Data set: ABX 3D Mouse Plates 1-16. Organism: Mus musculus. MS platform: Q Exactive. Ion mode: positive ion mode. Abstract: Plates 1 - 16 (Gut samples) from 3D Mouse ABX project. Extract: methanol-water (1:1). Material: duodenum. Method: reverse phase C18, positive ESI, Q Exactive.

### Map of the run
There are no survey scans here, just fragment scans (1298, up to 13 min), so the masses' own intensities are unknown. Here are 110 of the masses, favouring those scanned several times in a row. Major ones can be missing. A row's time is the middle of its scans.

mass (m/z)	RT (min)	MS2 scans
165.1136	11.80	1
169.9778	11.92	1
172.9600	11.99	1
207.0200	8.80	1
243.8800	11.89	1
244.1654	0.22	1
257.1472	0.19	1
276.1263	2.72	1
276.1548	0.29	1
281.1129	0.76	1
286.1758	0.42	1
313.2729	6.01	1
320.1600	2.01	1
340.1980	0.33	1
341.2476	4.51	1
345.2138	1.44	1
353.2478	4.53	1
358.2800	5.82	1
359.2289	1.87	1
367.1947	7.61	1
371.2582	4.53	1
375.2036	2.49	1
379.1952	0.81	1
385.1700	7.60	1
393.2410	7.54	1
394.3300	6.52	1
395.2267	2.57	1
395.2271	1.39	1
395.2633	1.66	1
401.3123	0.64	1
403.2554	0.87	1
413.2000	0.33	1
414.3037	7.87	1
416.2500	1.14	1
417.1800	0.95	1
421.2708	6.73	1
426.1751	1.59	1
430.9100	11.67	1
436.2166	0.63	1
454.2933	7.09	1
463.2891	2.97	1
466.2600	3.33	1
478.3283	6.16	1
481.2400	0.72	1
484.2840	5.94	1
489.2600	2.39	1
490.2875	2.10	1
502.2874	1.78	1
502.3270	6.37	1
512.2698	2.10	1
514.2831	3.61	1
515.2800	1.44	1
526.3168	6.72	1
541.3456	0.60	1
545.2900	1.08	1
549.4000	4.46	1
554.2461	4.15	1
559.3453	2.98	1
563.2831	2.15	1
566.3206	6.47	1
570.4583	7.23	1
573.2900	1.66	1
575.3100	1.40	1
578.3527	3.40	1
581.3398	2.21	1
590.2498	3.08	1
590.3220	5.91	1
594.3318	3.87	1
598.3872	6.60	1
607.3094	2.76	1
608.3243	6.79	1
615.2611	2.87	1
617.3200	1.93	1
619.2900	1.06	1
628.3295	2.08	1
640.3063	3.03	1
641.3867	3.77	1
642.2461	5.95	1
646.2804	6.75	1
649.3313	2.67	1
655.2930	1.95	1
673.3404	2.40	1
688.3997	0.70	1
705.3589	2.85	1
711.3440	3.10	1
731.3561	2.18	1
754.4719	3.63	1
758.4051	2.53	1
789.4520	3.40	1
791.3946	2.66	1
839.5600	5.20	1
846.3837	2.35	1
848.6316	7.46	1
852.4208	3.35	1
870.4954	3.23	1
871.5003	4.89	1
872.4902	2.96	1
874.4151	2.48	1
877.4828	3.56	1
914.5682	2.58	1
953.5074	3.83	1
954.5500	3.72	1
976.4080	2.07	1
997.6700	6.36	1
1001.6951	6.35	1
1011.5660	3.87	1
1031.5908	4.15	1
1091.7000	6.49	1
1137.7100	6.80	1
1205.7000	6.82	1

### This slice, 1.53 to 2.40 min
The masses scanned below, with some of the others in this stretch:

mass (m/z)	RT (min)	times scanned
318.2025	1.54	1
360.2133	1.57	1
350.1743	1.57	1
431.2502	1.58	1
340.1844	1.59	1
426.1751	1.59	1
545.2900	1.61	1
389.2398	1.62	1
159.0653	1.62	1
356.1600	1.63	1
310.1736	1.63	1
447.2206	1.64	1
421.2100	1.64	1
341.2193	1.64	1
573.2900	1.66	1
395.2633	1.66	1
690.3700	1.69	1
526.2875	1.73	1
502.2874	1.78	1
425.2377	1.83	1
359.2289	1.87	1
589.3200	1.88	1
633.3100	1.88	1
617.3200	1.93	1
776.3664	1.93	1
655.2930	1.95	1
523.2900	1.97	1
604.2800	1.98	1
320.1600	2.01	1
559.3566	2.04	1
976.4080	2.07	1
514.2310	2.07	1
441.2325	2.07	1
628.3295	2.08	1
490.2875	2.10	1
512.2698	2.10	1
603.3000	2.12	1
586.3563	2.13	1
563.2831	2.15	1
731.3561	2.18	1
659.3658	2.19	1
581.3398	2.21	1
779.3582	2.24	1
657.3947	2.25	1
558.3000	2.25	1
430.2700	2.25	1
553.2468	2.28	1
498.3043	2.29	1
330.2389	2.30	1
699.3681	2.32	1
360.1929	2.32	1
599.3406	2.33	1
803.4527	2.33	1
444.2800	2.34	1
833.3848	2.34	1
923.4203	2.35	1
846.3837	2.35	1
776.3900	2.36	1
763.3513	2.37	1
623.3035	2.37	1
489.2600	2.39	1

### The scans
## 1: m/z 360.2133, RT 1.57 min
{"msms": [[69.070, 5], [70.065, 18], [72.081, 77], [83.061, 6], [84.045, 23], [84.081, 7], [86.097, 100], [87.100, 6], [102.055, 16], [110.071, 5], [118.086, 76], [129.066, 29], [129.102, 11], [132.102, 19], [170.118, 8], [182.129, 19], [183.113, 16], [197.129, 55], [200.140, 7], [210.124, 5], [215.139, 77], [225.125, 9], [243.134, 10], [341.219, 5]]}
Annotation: [M+H]+ of C16H29N3O6; a weak lead is Glu-Ile-Val, CCC(C)C(NC(=O)C(N)CCC(=O)O)C(=O)NC(C(=O)O)C(C)C or something close to it.
Chance of each structure for C16H29N3O6 [M+H]+:
Glu-Ile-Val, CCC(C)C(NC(=O)C(N)CCC(=O)O)C(=O)NC(C(=O)O)C(C)C, p=0.34
Glu-Leu-Val, CC(C)CC(NC(=O)C(N)CCC(=O)O)C(=O)NC(C(=O)O)C(C)C, p=0.09
something else, p=0.57

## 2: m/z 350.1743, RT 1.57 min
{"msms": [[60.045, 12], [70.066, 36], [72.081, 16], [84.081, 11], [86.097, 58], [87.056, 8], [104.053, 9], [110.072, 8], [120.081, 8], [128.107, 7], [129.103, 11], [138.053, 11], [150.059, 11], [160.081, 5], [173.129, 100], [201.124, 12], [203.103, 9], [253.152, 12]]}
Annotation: Likely formula C14H27N3O5S ([M+H]+, ion C14H28N3O5S+).

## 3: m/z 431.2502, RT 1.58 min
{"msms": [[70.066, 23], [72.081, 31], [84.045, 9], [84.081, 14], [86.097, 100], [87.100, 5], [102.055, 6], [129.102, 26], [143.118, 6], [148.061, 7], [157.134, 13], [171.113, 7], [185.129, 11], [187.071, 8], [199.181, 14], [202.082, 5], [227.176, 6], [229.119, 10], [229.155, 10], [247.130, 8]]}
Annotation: Likely formula C19H34N4O7 ([M+H]+, ion C19H35N4O7+).

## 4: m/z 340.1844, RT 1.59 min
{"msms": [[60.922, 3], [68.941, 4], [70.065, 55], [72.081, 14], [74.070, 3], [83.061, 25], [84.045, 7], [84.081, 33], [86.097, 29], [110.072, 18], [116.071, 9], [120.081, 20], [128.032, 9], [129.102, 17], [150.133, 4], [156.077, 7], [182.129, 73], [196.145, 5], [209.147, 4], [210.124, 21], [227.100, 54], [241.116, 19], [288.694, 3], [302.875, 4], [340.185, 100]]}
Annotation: Likely formula C14H27N3O5 ([M+Na]+, ion C14H27N3NaO5+).

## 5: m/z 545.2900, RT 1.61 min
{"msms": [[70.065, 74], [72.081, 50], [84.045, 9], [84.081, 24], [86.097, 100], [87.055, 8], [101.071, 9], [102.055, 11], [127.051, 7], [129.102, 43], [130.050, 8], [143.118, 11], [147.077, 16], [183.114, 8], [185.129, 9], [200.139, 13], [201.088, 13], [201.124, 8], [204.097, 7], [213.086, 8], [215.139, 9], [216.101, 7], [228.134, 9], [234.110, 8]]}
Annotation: Small ions: 147.077 C5H11N2O3+, 86.097 C5H12N+, 84.081 C5H10N+, 72.081 C4H10N+, 70.065 C4H8N+. Formula: undetermined. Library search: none.

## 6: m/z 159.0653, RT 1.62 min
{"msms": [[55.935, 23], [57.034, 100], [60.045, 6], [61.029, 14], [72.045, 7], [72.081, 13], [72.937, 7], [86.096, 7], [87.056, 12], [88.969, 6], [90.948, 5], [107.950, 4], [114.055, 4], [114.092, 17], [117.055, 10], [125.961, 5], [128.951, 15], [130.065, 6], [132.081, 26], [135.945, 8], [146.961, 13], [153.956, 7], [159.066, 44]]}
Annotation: Neutral losses: C2H2O to 117.055. Ion formula probably C7H11O4+.
Chance of each structure:
Glyceryl diacetate, CC(=O)OCC(CO)OC(C)=O as [M+H-H2O]+, p=0.15
(3-acetyloxy-2-hydroxypropyl) acetate, CC(=O)OCC(O)COC(C)=O as [M+H-H2O]+, p=0.06
[(E)-3-acetyloxyprop-2-enyl] acetate, CC(=O)OC=CCOC(C)=O as [M+H]+, p=0.06
2-acetyloxyprop-1-enyl acetate, CC(=O)OC=C(C)OC(C)=O as [M+H]+, p=0.06
something else, p=0.67

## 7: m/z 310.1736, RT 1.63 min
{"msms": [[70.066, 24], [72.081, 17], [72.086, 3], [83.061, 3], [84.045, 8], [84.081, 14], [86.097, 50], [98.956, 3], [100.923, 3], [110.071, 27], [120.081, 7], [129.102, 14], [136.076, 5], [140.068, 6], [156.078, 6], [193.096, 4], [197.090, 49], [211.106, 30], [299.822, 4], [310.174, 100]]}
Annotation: Likely formula C13H25N3O4 ([M+Na]+, ion C13H25N3NaO4+).
Chance of each structure for C13H25N3O4 [M+Na]+:
Ile-Gly-Val, CCC(C)C(N)C(=O)NCC(=O)NC(C(=O)O)C(C)C, p=0.13
something else, p=0.87

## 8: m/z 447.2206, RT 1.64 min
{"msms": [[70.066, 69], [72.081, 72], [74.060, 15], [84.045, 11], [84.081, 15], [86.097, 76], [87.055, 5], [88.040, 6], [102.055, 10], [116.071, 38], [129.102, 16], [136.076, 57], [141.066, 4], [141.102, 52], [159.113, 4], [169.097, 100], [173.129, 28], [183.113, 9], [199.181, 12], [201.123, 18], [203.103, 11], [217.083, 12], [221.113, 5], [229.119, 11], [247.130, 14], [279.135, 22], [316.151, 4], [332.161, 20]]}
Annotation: Ion formula probably C20H32N4NaO6+. This ion alone may not settle the call.

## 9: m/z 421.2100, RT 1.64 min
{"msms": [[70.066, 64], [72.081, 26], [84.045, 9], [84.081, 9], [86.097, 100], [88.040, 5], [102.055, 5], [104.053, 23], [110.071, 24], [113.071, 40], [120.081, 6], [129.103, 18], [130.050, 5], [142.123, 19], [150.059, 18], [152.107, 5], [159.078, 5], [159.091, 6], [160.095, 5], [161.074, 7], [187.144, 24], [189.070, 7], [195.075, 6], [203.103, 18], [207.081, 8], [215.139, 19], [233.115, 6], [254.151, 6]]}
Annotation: Likely formula C17H32N4O6S ([M+H]+, ion C17H33N4O6S+).

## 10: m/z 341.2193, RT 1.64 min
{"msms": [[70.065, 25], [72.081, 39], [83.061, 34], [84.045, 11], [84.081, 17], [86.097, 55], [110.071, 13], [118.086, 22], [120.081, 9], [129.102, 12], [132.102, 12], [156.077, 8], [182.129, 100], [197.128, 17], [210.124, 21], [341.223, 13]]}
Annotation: Ion formula probably C16H29N4O4+. This ion alone may not settle the call.

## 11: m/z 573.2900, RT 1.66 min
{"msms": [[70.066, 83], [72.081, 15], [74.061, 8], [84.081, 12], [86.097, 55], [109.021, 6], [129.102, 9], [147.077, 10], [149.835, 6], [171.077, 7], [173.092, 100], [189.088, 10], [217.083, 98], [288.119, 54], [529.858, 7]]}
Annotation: Ion formula probably C24H41N6O10+.

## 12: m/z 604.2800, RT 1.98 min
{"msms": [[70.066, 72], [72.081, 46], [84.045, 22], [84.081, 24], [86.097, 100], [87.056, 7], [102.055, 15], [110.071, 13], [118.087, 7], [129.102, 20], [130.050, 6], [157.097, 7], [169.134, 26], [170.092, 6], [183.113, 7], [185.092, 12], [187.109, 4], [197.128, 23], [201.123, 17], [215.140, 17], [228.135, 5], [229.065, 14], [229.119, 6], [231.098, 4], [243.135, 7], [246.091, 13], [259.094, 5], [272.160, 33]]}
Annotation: Small ions: 169.134 C9H17N2O+, 86.097 C5H12N+, 84.081 C5H10N+, 72.081 C4H10N+, 70.066 C4H8N+. Candidate ion formulas, none certain: C37H38N3O5+ 0.11. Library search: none.

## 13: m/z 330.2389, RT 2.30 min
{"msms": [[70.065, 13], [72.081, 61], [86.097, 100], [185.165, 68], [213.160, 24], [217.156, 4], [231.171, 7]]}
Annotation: Likely formula C16H31N3O4 ([M+H]+, ion C16H32N3O4+). Class: Polypeptides.
Chance of each structure for C16H31N3O4 [M+H]+:
Leu-Val-Val, CC(C)CC(N)C(=O)NC(C(=O)NC(C(=O)O)C(C)C)C(C)C, p=0.11
Ile-Val-Val, CCC(C)C(N)C(=O)NC(C(=O)NC(C(=O)O)C(C)C)C(C)C, p=0.05
Val-Ile-Val, CCC(C)C(NC(=O)C(N)C(C)C)C(=O)NC(C(=O)O)C(C)C, p=0.05
Val-Leu-Val, CC(C)CC(NC(=O)C(N)C(C)C)C(=O)NC(C(=O)O)C(C)C, p=0.03
something else, p=0.76

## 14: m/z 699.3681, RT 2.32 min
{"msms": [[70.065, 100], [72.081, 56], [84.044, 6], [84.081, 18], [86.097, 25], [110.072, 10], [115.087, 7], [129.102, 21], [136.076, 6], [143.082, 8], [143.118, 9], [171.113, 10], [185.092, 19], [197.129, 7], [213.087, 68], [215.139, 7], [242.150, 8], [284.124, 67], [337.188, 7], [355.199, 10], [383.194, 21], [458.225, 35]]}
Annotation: Likely formula C30H50N8O11 ([M+H]+, ion C30H51N8O11+).

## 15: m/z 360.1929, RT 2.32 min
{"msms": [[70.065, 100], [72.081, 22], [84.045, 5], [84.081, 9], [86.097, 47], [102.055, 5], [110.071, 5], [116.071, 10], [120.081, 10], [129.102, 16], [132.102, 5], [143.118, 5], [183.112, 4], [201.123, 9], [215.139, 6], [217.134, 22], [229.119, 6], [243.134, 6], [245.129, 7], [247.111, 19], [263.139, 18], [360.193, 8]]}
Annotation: Likely formula C19H25N3O4 ([M+H]+, ion C19H26N3O4+).
Chance of each structure for C19H25N3O4 [M+H]+:
Pro-Phe-Pro, O=C(NC(Cc1ccccc1)C(=O)N1CCCC1C(=O)O)C1CCCN1, p=0.49
Phe-Pro-Pro, NC(Cc1ccccc1)C(=O)N1CCCC1C(=O)N1CCCC1C(=O)O, p=0.06
something else, p=0.45

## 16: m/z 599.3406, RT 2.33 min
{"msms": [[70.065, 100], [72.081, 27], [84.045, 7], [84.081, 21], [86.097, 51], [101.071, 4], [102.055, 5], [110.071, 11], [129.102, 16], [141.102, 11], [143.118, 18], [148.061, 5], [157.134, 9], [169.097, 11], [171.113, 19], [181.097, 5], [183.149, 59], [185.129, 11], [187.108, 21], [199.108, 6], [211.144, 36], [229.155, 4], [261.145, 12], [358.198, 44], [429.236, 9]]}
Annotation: Ion formula probably C27H47N6O9+.

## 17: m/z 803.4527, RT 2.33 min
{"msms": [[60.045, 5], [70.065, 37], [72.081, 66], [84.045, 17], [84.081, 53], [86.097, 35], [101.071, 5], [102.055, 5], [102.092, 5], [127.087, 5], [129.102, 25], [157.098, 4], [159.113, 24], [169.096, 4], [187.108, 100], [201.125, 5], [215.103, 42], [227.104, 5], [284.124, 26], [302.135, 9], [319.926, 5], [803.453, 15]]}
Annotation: Small ions: 159.113 C7H15N2O2+, 86.097 C5H12N+, 84.081 C5H10N+, 72.081 C4H10N+, 70.065 C4H8N+. Formula: undetermined. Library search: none.

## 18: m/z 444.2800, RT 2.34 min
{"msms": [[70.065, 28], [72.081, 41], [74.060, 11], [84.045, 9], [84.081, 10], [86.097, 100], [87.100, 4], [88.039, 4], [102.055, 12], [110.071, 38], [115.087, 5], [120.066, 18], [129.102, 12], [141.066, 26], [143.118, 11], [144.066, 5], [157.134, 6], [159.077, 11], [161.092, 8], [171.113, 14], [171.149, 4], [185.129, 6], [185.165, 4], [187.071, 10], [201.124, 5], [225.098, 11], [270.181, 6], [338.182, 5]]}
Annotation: Likely formula C20H37N5O6 ([M+H]+, ion C20H38N5O6+).

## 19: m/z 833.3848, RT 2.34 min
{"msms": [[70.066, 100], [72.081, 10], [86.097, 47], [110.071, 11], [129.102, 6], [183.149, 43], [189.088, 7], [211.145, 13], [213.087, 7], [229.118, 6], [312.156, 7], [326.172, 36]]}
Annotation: Small ions: 110.071 C5H8N3+, 86.097 C5H12N+, 72.081 C4H10N+, 70.066 C4H8N+. Formula: undetermined. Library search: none.

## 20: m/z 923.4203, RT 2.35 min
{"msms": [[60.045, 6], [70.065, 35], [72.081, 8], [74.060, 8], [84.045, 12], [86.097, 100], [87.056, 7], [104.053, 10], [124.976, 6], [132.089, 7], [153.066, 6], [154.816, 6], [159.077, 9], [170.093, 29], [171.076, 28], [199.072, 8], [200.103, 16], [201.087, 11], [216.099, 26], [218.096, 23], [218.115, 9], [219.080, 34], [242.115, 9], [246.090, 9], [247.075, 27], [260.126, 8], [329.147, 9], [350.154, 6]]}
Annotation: Small ions: 171.076 C7H11N2O3+, 86.097 C5H12N+, 84.045 C4H6NO+, 74.060 C3H8NO+, 70.065 C4H8N+. Formula: undetermined. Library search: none.

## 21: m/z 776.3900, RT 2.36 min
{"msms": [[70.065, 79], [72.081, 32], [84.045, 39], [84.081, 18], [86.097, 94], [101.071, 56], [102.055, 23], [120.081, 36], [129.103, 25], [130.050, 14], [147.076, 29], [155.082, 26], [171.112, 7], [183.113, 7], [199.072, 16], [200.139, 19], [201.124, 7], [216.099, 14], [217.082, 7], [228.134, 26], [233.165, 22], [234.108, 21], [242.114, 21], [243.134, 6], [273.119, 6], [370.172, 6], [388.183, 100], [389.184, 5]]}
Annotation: Small ions: 120.081 C8H10N+, 101.071 C4H9N2O+, 86.097 C5H12N+, 84.045 C4H6NO+, 70.065 C4H8N+. Formula: undetermined. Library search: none.

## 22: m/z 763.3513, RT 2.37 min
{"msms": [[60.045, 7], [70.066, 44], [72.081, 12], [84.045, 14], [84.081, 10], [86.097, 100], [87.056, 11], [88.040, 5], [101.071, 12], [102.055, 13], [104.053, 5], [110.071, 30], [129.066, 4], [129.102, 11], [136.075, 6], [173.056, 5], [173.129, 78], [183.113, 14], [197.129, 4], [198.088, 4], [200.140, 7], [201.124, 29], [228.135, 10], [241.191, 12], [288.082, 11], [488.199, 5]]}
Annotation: Ion formula probably C31H52N10NaO9S+. This ion alone may not settle the call.

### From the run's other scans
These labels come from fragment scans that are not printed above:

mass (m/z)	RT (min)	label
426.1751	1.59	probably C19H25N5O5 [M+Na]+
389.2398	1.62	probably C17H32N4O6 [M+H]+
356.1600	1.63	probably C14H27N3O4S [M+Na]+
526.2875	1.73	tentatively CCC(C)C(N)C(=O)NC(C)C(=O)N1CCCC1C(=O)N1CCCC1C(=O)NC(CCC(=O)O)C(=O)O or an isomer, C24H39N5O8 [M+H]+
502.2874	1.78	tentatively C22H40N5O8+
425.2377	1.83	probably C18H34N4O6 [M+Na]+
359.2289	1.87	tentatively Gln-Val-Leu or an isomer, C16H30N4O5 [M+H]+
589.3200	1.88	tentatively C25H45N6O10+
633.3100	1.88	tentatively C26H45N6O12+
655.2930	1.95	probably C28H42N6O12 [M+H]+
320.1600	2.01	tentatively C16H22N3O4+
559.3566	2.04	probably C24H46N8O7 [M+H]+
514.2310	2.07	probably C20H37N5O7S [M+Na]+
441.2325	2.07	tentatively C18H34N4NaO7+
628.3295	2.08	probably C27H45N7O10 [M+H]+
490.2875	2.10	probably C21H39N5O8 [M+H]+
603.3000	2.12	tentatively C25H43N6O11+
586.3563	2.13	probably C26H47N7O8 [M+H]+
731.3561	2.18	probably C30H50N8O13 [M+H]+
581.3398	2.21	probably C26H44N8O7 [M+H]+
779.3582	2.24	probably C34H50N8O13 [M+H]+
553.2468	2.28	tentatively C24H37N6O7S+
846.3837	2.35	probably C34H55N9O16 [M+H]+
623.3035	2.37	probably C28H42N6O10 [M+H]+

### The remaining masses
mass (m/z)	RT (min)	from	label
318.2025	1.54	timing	probably [M+H]+ of the molecule that gives 340.1844 (C14H27N3O5)
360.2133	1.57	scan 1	tentatively Glu-Ile-Val or an isomer, C16H29N3O6 [M+H]+
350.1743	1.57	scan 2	probably C14H27N3O5S [M+H]+
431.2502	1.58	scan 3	probably C19H34N4O7 [M+H]+
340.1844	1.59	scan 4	probably C14H27N3O5 [M+Na]+
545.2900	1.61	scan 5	unlabelled
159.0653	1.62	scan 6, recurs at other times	tentatively C7H11O4+ (perhaps background, or a peak's tail)
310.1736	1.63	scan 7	probably C13H25N3O4 [M+Na]+
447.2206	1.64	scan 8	tentatively C20H32N4NaO6+
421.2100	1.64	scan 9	probably C17H32N4O6S [M+H]+
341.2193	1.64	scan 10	tentatively C16H29N4O4+
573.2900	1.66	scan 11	tentatively C24H41N6O10+
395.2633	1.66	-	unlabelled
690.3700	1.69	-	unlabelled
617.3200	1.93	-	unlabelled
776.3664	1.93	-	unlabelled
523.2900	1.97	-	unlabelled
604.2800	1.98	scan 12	unlabelled
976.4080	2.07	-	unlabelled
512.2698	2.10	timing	probably [M+Na]+ of the molecule that gives 490.2875 (C21H39N5O8)
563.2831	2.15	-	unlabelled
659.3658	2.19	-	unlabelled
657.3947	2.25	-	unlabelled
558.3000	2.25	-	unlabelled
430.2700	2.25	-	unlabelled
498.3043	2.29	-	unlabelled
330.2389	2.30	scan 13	probably C16H31N3O4 [M+H]+
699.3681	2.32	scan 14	probably C30H50N8O11 [M+H]+
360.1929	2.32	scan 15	probably C19H25N3O4 [M+H]+
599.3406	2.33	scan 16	tentatively C27H47N6O9+
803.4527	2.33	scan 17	unlabelled
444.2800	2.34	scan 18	probably C20H37N5O6 [M+H]+
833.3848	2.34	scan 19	unlabelled
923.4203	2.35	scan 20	unlabelled
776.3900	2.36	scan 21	unlabelled
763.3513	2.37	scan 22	tentatively C31H52N10NaO9S+
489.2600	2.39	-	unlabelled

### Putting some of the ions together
- At 1.59 min, 2 masses probably come from one molecule, C14H27N3O5: 340.1844 [M+Na]+ and 318.2025 [M+H]+.
- At 2.10 min, 2 masses probably come from one molecule, C21H39N5O8: 490.2875 [M+H]+ and 512.2698 [M+Na]+.